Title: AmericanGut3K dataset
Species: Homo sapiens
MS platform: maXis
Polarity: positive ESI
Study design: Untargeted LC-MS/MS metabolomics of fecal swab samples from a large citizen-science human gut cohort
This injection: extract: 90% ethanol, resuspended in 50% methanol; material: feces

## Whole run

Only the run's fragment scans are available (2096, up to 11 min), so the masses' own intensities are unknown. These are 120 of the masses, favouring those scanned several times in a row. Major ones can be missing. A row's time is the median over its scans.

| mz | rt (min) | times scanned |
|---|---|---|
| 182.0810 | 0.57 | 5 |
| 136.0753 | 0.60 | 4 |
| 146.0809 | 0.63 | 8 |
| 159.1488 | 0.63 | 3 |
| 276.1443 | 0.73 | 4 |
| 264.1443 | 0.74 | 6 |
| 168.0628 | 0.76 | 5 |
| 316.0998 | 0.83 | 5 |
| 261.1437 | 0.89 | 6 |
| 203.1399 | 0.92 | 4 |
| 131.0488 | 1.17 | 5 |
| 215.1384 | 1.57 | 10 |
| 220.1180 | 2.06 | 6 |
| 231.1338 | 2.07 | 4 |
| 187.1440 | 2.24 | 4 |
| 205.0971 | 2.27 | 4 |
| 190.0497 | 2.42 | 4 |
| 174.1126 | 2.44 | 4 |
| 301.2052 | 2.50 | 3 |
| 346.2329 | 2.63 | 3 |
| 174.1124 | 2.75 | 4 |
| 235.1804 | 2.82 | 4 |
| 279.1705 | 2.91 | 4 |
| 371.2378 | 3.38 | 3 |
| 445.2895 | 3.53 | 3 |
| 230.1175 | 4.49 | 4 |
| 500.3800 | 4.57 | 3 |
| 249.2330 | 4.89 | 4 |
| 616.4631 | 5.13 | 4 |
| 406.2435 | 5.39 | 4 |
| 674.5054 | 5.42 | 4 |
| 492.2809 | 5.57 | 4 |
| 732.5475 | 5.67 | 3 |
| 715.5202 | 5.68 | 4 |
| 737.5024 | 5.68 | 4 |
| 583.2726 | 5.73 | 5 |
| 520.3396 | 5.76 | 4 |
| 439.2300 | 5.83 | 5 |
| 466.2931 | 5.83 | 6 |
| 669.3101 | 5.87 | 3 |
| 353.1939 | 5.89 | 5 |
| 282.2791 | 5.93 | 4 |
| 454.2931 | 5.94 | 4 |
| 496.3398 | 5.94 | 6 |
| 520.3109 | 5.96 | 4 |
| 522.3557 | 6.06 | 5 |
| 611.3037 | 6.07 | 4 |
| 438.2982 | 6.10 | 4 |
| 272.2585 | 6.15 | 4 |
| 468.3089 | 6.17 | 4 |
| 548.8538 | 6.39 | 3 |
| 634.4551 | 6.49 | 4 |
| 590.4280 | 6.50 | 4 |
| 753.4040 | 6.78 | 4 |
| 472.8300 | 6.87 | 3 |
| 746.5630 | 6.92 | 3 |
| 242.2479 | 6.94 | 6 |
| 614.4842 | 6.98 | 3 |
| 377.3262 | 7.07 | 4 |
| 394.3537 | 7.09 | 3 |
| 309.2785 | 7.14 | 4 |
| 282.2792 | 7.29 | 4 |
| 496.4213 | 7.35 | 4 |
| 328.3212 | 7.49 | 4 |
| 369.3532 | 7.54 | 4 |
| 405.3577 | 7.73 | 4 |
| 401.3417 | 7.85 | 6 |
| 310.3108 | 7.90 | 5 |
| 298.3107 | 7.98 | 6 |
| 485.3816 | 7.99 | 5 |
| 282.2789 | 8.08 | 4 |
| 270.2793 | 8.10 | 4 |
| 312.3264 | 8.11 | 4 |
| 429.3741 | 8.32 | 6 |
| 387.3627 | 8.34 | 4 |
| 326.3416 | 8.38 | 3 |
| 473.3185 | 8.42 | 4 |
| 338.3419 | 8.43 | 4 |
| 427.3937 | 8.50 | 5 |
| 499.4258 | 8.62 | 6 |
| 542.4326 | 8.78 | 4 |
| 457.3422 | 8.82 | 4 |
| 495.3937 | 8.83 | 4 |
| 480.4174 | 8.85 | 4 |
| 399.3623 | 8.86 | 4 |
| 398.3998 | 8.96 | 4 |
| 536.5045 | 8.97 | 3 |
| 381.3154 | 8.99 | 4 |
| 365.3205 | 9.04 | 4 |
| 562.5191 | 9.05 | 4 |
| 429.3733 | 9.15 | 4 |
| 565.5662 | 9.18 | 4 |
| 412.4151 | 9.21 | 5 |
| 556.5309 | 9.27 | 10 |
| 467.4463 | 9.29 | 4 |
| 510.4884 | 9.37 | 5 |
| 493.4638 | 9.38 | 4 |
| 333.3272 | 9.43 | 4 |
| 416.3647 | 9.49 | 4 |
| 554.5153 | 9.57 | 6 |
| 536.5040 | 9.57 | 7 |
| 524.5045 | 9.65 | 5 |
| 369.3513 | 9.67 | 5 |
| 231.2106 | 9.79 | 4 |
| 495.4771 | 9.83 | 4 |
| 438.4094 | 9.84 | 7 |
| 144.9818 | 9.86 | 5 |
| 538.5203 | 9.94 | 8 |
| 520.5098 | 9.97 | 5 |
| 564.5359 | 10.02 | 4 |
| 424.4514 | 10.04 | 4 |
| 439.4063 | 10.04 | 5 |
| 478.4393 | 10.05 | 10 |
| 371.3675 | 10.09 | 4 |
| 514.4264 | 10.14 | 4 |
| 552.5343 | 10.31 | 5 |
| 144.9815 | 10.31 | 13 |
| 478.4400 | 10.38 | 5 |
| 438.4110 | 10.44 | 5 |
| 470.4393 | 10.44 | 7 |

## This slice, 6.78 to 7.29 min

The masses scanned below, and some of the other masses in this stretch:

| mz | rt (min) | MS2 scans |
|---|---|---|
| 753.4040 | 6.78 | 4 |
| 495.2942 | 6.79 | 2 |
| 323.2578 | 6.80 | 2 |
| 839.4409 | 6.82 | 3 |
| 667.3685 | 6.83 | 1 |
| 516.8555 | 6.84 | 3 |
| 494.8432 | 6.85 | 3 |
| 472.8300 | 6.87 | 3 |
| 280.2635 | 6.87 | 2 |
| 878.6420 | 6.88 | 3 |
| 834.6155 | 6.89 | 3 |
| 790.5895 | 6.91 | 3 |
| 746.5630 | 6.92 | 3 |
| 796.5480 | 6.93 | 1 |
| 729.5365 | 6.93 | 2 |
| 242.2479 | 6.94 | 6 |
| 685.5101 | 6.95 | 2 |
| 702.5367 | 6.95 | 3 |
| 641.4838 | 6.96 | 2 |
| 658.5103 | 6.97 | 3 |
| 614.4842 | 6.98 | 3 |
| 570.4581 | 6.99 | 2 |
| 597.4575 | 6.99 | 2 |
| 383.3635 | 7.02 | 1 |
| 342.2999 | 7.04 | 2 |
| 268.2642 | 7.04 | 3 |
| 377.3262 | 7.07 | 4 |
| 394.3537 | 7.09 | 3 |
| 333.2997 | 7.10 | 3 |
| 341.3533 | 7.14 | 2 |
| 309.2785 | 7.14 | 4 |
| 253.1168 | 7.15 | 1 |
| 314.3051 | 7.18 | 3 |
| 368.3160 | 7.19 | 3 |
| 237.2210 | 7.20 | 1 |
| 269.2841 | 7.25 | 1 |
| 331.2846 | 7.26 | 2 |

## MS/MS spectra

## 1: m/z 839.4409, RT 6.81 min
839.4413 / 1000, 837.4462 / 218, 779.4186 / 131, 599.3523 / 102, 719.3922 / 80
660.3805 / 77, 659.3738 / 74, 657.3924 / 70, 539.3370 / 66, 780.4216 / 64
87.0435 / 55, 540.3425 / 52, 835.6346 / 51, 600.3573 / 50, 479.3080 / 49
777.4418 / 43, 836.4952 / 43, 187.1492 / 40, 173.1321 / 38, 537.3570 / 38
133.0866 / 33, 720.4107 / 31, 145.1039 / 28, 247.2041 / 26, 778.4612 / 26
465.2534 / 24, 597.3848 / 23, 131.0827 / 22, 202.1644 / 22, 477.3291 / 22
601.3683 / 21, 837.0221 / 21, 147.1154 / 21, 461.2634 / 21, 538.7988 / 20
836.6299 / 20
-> Tentative composition C41H68NaO16+. This scan alone may not settle the call.

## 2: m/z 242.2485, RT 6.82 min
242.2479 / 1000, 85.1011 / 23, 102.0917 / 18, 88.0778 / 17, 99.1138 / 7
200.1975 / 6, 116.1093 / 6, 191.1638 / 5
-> Tentative composition C15H32NO+. This scan alone may not settle the call.

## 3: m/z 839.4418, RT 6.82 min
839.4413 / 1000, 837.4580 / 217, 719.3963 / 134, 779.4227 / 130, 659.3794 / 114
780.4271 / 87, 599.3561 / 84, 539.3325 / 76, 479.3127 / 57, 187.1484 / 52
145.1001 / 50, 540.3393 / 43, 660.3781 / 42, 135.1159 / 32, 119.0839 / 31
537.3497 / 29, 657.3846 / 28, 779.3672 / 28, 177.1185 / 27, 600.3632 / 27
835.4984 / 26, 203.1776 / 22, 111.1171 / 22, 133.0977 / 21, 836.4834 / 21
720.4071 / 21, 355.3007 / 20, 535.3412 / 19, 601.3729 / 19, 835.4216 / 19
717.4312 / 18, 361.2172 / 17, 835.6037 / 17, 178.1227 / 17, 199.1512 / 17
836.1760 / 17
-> Tentative composition C41H68NaO16+. This scan alone may not settle the call.

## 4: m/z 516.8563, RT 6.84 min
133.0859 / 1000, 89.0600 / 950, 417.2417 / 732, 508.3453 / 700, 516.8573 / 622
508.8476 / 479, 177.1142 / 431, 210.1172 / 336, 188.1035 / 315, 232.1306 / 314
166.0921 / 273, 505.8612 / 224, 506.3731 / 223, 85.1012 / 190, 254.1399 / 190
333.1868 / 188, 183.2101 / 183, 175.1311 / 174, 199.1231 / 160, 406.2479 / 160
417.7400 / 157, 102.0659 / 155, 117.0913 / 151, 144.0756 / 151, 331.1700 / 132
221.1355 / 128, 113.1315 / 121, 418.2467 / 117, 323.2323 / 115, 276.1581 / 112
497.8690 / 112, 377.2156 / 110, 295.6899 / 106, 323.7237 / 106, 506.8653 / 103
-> Small ions: 133.0859 C6H13O3+, 102.0659 C3H8N3O+, 89.0600 C4H9O2+, 85.1012 C6H13+. No formula scored well. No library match.

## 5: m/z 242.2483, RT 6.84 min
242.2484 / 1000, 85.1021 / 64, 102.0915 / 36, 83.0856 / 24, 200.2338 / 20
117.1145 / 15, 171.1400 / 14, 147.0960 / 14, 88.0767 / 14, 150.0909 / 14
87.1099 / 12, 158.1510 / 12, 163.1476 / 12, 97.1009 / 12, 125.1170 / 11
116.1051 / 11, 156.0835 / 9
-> Ion formula C15H32NO+; adduct and structure open. This scan alone may not settle the call.

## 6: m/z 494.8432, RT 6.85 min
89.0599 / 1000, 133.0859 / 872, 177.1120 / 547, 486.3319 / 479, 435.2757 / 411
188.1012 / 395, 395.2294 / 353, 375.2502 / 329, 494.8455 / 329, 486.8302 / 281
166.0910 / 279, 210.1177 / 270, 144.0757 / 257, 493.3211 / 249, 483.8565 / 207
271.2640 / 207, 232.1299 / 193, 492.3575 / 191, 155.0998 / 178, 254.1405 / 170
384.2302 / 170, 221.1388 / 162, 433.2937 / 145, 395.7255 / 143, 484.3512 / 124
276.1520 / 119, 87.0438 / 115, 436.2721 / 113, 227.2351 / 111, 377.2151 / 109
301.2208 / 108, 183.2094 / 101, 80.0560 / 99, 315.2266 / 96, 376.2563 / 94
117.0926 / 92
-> Small ions: 133.0859 C6H13O3+, 89.0599 C4H9O2+, 87.0438 C4H7O2+. No formula scored well. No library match.

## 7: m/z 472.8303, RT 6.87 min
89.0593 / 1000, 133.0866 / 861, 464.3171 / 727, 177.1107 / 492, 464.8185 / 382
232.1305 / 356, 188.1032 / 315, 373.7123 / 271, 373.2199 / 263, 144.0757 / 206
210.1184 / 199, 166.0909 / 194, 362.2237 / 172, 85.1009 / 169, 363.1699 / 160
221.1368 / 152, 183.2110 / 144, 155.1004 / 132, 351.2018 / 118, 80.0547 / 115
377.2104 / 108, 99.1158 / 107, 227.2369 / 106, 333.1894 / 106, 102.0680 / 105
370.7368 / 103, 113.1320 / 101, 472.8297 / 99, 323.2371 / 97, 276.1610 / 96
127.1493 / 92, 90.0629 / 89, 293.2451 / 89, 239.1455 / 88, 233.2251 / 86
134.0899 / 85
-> Small ions: 113.1320 C8H17+, 89.0593 C4H9O2+, 85.1009 C6H13+. No formula scored well. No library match.

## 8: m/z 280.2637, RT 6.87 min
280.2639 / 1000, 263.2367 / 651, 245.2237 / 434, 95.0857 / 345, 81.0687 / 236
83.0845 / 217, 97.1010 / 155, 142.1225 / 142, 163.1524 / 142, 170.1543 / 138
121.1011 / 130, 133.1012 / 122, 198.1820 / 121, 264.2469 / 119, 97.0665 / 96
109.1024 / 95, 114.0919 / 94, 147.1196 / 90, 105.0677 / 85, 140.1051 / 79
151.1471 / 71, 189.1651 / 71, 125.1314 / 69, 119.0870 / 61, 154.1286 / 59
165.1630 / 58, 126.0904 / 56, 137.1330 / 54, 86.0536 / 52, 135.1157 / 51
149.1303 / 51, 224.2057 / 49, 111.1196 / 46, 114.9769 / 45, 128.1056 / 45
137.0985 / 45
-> Tentatively the lipid FA 18:2 amide (C18H33NO, [M+H]+). Estimated probability 0.56.
Annotated peaks:
m/z 83.0845 C6H11+
m/z 95.0857 C7H11+
m/z 97.1010 C7H13+
m/z 114.0919 C6H12NO+
m/z 121.1011 C9H13+
m/z 125.1314 C9H17+
m/z 126.0904 C7H12NO+
m/z 133.1012 C10H13+
m/z 135.1157 C10H15+
m/z 137.1330 C10H17+
m/z 142.1225 C8H16NO+
m/z 151.1471 C11H19+
m/z 165.1630 C12H21+
m/z 170.1543 C10H20NO+
m/z 263.2367 C18H31O+ loss of NH3
m/z 280.2639 C18H34NO+ (precursor)

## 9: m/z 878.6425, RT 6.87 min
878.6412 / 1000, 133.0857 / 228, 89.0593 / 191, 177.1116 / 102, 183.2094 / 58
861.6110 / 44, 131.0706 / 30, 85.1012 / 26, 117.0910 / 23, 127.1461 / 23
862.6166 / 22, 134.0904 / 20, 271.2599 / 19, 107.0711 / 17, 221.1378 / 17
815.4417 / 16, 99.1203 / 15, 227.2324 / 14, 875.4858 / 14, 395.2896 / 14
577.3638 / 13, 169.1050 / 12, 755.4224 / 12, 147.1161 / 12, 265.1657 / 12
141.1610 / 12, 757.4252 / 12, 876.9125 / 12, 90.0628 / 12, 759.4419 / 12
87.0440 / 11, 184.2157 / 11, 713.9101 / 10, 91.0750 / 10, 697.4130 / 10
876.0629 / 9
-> Tentatively CCCCCCCCCCCCCOCCOCCOCCOCCOCCOCCOCCOCCOCCOCCOCCOCCOCCOCCOCCO or a related isomer (C43H88O16, [M+NH4]+). This scan alone may not settle the call. Estimated probability 0.65.
Annotated peaks:
m/z 85.1012 C6H13+
m/z 87.0440 C4H7O2+
m/z 89.0593 C4H9O2+
m/z 91.0750 C4H11O2+
m/z 117.0910 C6H13O2+
m/z 131.0706 C6H11O3+
m/z 133.0857 C6H13O3+
m/z 147.1161 C11H15+
m/z 183.2094 C13H27+
m/z 221.1378 C10H21O5+
m/z 861.6110 C43H89O16+ loss of NH3
m/z 878.6412 C43H92NO16+ (precursor)

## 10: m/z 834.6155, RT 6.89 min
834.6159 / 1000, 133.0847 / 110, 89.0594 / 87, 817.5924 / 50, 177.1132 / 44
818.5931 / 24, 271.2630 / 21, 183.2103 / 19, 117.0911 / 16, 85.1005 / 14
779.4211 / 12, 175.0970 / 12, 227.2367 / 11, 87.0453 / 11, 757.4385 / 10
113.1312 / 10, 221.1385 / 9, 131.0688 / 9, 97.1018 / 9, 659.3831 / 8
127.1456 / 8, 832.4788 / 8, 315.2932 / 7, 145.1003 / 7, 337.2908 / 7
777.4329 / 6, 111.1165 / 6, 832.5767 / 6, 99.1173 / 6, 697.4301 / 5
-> Tentative composition C41H88NO15+. This scan alone may not settle the call. Estimated probability 0.73.
Annotated peaks:
m/z 85.1005 C6H13+
m/z 89.0594 C4H9O2+
m/z 97.1018 C7H13+
m/z 99.1173 C7H15+
m/z 111.1165 C8H15+
m/z 113.1312 C8H17+
m/z 117.0911 C6H13O2+
m/z 133.0847 C6H13O3+
m/z 145.1003 C11H13+
m/z 175.0970 C8H15O4+
m/z 183.2103 C13H27+
m/z 221.1385 C10H21O5+
m/z 227.2367 C15H31O+
m/z 271.2630 C17H35O2+
m/z 834.6159 C41H88NO15+ (precursor)
Possible structures for C41H84O15 [M+NH4]+ (probability):
CCCCCCCCCCCCCOCCOCCOCCOCCOCCOCCOCCOCCOCCOCCOCCOCCOCCOCCO: 0.19
something else: 0.81

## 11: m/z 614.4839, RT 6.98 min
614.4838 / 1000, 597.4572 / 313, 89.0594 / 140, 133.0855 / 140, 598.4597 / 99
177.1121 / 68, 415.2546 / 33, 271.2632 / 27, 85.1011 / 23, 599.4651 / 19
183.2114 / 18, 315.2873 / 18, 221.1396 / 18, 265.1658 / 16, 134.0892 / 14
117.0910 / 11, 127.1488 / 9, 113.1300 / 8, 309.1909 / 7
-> Tentatively CCCCCCCCCCCCCOCCOCCOCCOCCOCCOCCOCCOCCOCCO or a related isomer (C31H64O10, [M+NH4]+). Estimated probability 0.51. Likely class: Organooxygen compounds.
Annotated peaks:
m/z 85.1011 C6H13+
m/z 89.0594 C4H9O2+
m/z 133.0855 C6H13O3+
m/z 271.2632 C17H35O2+
m/z 597.4572 C31H65O10+ loss of NH3
m/z 614.4838 C31H68NO10+ (precursor)
Possible structures for C31H64O10 [M+NH4]+ (probability):
CCCCCCCCCCCCCOCCOCCOCCOCCOCCOCCOCCOCCOCCO: 0.37
CC(C)CCCCCCCCCCOCCOCCOCCOCCOCCOCCOCCOCCOCCO: 0.06
CCCCCCCCCCC(C)COCCOCCOCCOCCOCCOCCOCCOCCOCCO: 0.04
something else: 0.53

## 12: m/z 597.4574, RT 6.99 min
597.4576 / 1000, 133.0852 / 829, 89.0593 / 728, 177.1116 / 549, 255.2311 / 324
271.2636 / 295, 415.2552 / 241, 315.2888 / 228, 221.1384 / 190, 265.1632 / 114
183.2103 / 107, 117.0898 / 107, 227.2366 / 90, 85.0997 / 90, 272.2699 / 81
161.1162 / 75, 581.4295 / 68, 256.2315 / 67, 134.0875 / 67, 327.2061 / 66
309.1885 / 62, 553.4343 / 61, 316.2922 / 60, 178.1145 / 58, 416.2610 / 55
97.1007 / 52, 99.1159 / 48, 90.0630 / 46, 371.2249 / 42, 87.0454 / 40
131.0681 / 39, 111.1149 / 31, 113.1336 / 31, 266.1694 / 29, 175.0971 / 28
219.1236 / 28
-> Elutes with scan 11, and together they fit one molecule, C31H64O10, as [M+NH4]+ there and [M+H]+ here. So this ion is probably C31H65O10+.
Annotated peaks:
m/z 89.0593 C4H9O2+
m/z 97.1007 C7H13+
m/z 99.1159 C7H15+
m/z 117.0898 C6H13O2+
m/z 133.0852 C6H13O3+
m/z 161.1162 C8H17O3+
m/z 183.2103 C13H27+
m/z 221.1384 C10H21O5+
m/z 227.2366 C15H31O+
m/z 255.2311 C16H31O2+
m/z 265.1632 C12H25O6+
m/z 315.2888 C19H39O3+
m/z 597.4576 C31H65O10+ (precursor)
Possible structures for C31H64O10 [M+H]+ (probability):
CCCCCCCCCCCCCOCCOCCOCCOCCOCCOCCOCCOCCOCCO: 0.32
CC(C)CCCCCCCCCCOCCOCCOCCOCCOCCOCCOCCOCCOCCO: 0.05
CCCCCCCCCCC(C)COCCOCCOCCOCCOCCOCCOCCOCCOCCO: 0.04
something else: 0.59

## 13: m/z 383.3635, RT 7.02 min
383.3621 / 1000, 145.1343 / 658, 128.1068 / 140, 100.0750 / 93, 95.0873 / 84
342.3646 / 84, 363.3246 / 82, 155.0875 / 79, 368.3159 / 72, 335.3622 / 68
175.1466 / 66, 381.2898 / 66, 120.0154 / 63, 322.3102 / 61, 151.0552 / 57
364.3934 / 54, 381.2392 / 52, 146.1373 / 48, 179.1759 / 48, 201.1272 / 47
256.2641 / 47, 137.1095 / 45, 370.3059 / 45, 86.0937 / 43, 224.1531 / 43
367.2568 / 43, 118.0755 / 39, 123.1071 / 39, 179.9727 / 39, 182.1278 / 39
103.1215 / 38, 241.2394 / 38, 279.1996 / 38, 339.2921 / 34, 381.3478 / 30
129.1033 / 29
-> Tentative composition C23H47N2O2+.

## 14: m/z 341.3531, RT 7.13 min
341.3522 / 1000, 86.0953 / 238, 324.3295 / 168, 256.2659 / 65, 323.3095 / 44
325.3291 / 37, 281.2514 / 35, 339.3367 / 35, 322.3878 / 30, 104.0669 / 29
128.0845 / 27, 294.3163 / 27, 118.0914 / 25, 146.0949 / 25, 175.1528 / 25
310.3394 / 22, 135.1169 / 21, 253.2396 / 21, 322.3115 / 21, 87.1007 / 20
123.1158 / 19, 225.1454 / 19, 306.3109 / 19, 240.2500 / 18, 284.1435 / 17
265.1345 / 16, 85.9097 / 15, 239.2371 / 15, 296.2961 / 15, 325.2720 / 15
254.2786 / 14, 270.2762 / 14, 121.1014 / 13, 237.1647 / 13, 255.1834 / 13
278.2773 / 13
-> Ion C21H45N2O+, likely [M+H]+ of C21H44N2O; structure open.

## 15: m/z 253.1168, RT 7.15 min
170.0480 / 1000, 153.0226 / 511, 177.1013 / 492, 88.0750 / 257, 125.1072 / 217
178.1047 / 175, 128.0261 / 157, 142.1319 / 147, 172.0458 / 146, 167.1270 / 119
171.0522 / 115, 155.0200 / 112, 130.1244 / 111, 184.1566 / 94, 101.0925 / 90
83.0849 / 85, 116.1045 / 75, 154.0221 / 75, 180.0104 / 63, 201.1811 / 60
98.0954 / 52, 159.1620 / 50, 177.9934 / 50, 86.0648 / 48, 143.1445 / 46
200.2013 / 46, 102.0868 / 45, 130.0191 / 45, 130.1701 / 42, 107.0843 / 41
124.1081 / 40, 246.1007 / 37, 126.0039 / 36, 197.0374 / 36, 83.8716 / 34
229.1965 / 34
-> Small ions: 125.1072 C7H13N2+, 83.0849 C6H11+. No formula scored well. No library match.

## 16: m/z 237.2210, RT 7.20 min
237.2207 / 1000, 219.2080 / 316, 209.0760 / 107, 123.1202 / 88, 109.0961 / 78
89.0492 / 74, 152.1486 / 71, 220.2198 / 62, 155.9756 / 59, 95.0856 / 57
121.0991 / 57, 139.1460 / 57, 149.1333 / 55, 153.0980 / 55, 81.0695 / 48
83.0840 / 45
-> Ion C16H29O+, likely [M+H]+ of C16H28O; structure open.

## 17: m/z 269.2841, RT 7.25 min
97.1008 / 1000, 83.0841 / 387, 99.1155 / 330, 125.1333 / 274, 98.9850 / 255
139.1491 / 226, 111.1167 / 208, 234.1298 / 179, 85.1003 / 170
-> Small ions: 111.1167 C8H15+, 97.1008 C7H13+. No formula scored well. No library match.

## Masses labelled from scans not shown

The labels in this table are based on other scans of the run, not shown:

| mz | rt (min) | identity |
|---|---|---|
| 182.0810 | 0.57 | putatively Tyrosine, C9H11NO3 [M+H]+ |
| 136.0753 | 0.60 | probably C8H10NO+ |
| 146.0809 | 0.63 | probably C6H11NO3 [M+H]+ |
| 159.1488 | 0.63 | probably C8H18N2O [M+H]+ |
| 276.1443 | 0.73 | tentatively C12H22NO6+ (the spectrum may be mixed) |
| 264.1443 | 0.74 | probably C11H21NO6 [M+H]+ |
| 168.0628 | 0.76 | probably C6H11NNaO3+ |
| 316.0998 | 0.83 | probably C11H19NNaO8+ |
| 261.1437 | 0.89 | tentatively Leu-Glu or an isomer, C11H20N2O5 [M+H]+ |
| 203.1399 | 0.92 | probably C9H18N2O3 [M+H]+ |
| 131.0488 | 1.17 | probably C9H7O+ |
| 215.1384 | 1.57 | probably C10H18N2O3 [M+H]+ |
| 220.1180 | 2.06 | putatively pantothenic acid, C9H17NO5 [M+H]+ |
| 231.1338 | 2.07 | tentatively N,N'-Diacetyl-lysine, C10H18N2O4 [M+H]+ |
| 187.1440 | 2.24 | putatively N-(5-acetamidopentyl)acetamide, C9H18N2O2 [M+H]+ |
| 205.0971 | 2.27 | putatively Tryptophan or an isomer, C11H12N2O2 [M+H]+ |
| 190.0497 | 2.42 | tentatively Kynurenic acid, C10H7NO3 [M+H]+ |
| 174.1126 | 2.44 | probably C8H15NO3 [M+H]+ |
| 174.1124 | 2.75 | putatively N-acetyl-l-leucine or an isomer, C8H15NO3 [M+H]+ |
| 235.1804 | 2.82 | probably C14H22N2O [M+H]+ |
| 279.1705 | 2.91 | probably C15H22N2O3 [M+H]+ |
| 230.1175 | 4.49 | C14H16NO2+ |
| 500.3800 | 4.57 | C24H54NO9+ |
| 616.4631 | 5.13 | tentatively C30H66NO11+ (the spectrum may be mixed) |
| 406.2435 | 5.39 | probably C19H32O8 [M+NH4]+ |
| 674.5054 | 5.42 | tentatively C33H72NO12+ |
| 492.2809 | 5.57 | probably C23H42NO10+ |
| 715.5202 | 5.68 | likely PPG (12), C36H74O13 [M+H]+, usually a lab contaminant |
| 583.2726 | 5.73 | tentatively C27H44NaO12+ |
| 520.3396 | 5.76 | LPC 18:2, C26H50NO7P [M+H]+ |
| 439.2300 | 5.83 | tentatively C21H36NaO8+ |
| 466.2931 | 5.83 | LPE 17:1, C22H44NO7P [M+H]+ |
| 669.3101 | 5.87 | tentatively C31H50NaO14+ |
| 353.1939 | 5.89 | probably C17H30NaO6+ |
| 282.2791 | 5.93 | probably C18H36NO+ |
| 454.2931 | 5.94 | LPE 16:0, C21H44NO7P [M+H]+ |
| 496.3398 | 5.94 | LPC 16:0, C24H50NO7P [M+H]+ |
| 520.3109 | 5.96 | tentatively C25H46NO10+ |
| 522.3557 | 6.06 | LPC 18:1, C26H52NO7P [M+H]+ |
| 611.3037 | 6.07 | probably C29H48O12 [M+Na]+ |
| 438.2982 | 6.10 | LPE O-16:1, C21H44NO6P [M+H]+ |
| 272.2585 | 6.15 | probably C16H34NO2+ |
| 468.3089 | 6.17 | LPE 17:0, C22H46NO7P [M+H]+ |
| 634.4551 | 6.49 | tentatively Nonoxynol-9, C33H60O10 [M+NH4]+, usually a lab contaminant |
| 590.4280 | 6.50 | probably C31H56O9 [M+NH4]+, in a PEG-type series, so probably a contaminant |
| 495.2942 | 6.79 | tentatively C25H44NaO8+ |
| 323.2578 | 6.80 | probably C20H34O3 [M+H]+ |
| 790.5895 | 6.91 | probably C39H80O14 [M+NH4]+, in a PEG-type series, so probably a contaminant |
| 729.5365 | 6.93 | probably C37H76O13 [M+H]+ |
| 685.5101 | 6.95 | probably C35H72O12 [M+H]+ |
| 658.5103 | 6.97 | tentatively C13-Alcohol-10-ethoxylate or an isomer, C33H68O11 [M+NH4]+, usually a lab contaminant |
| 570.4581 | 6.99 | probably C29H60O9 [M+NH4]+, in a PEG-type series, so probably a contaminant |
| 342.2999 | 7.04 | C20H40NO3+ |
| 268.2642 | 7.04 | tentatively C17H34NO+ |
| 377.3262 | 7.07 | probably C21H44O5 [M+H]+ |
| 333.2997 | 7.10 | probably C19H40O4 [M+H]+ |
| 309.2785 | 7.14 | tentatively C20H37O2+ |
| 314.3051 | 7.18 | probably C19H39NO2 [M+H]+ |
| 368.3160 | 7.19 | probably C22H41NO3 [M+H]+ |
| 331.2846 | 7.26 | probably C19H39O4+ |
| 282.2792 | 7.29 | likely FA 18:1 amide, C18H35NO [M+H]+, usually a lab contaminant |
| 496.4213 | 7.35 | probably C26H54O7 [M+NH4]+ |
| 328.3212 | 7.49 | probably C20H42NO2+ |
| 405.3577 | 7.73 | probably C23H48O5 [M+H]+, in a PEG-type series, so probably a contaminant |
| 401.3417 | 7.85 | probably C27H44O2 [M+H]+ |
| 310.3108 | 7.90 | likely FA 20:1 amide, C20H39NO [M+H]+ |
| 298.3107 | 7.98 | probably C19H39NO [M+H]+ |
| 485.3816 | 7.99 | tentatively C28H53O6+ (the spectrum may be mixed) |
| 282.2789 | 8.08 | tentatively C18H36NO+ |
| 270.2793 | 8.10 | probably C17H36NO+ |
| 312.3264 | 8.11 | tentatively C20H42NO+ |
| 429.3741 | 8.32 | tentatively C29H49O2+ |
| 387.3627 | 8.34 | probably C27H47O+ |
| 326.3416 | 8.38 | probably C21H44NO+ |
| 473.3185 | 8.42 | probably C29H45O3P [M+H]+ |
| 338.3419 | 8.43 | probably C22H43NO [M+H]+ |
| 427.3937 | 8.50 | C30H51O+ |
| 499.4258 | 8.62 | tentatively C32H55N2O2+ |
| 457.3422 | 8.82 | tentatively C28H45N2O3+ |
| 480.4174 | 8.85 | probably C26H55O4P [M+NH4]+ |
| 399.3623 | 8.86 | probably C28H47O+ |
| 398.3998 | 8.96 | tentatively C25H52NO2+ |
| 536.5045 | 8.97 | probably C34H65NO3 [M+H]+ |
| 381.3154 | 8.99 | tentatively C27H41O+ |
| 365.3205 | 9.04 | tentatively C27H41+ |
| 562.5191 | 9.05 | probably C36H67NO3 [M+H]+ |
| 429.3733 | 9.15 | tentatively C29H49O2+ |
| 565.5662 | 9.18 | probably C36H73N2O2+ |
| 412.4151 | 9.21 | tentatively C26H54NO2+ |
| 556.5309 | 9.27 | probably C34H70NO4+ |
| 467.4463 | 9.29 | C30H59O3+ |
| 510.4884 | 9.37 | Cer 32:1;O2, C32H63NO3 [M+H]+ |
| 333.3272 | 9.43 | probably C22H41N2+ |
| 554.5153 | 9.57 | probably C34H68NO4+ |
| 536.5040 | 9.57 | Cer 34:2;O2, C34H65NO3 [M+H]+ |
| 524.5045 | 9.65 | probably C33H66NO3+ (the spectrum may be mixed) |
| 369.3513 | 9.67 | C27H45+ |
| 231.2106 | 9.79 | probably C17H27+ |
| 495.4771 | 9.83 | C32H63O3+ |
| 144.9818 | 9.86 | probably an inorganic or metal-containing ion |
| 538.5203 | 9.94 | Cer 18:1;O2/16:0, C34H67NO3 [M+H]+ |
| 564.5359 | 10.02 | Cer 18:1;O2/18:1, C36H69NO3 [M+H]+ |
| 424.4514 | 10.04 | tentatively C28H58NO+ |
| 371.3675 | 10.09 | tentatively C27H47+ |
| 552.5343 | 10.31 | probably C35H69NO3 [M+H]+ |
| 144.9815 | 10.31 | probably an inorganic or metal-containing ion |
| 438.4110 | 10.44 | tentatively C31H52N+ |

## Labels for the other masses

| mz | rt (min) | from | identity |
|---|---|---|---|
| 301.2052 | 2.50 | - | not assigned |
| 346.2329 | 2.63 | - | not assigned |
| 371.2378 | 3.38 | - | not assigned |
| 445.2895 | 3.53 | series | probably an ethoxylated polymer, one of a series with steps of C2H4O |
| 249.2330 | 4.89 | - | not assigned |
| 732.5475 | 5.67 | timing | probably [M+NH4]+ of the molecule that gives 715.5202 (likely PPG (12)), usually a lab contaminant |
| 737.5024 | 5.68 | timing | probably [M+Na]+ of the molecule that gives 715.5202 (likely PPG (12)), usually a lab contaminant |
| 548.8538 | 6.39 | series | probably an ethoxylated polymer, one of a series with steps of C2H4O |
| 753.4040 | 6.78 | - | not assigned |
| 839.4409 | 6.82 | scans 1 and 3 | tentatively C41H68NaO16+ |
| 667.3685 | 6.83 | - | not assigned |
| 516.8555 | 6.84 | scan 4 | not assigned |
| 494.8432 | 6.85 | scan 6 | not assigned |
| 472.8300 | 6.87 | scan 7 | not assigned |
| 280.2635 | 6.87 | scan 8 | tentatively FA 18:2 amide, C18H33NO [M+H]+ |
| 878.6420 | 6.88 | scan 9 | tentatively CCCCCCCCCCCCCOCCOCCOCCOCCOCCOCCOCCOCCOCCOCCOCCOCCOCCOCCOCCO or an isomer, C43H88O16 [M+NH4]+, usually a lab contaminant |
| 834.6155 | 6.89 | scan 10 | tentatively C41H88NO15+, in a PEG-type series, so probably a contaminant |
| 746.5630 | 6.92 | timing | probably [M+NH4]+ of the molecule that gives 729.5365 (C37H76O13) |
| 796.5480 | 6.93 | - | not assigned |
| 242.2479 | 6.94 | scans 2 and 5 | tentatively C15H32NO+ |
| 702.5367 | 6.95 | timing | probably [M+NH4]+ of the molecule that gives 685.5101 (C35H72O12) |
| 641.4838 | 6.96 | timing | probably [M+H]+ of the molecule that gives 658.5103 (tentatively C13-Alcohol-10-ethoxylate or an isomer), usually a lab contaminant |
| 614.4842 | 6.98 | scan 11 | tentatively CCCCCCCCCCCCCOCCOCCOCCOCCOCCOCCOCCOCCOCCO or an isomer, C31H64O10 [M+NH4]+, usually a lab contaminant |
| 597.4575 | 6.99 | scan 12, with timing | probably [M+H]+ of the molecule that gives 614.4842 (tentatively CCCCCCCCCCCCCOCCOCCOCCOCCOCCOCCOCCOCCOCCO or an isomer), usually a lab contaminant |
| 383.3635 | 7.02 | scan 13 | tentatively C23H47N2O2+ |
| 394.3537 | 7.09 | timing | probably [M+NH4]+ of the molecule that gives 377.3262 (C21H44O5) |
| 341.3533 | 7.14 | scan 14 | probably C21H44N2O [M+H]+ |
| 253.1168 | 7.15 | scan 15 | not assigned |
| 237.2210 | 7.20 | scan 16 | probably C16H28O [M+H]+ |
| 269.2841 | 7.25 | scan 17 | not assigned |
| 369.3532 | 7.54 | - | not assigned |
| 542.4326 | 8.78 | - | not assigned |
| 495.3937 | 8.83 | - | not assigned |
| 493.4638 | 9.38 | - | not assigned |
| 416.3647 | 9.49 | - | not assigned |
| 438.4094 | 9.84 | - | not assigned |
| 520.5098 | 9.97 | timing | probably [M+H-H2O]+ of the molecule that gives 538.5203 (Cer 18:1;O2/16:0) |
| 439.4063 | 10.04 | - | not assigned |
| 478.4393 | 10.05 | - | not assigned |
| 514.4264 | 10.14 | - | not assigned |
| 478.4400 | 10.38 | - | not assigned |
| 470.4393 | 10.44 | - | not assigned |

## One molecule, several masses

- At 5.68 min, 3 masses probably come from one molecule, likely PPG (12) (C36H74O13), usually a lab contaminant: 715.5202 [M+H]+, 737.5024 [M+Na]+ and 732.5475 [M+NH4]+.
- At 6.93 min, 2 masses probably come from one molecule, C37H76O13: 729.5365 [M+H]+ and 746.5630 [M+NH4]+.
- At 6.95 min, 2 masses probably come from one molecule, C35H72O12: 685.5101 [M+H]+ and 702.5367 [M+NH4]+.
- At 6.97 min, 2 masses probably come from one molecule, tentatively C13-Alcohol-10-ethoxylate or an isomer (C33H68O11), usually a lab contaminant: 658.5103 [M+NH4]+ and 641.4838 [M+H]+.
- At 6.98 min, 2 masses probably come from one molecule, tentatively CCCCCCCCCCCCCOCCOCCOCCOCCOCCOCCOCCOCCOCCO or an isomer (C31H64O10), usually a lab contaminant: 614.4842 [M+NH4]+ and 597.4575 [M+H]+.
- At 7.07 min, 2 masses probably come from one molecule, C21H44O5: 377.3262 [M+H]+ and 394.3537 [M+NH4]+.
- At 9.94 min, 2 masses probably come from one molecule, Cer 18:1;O2/16:0 (C34H67NO3): 538.5203 [M+H]+ and 520.5098 [M+H-H2O]+.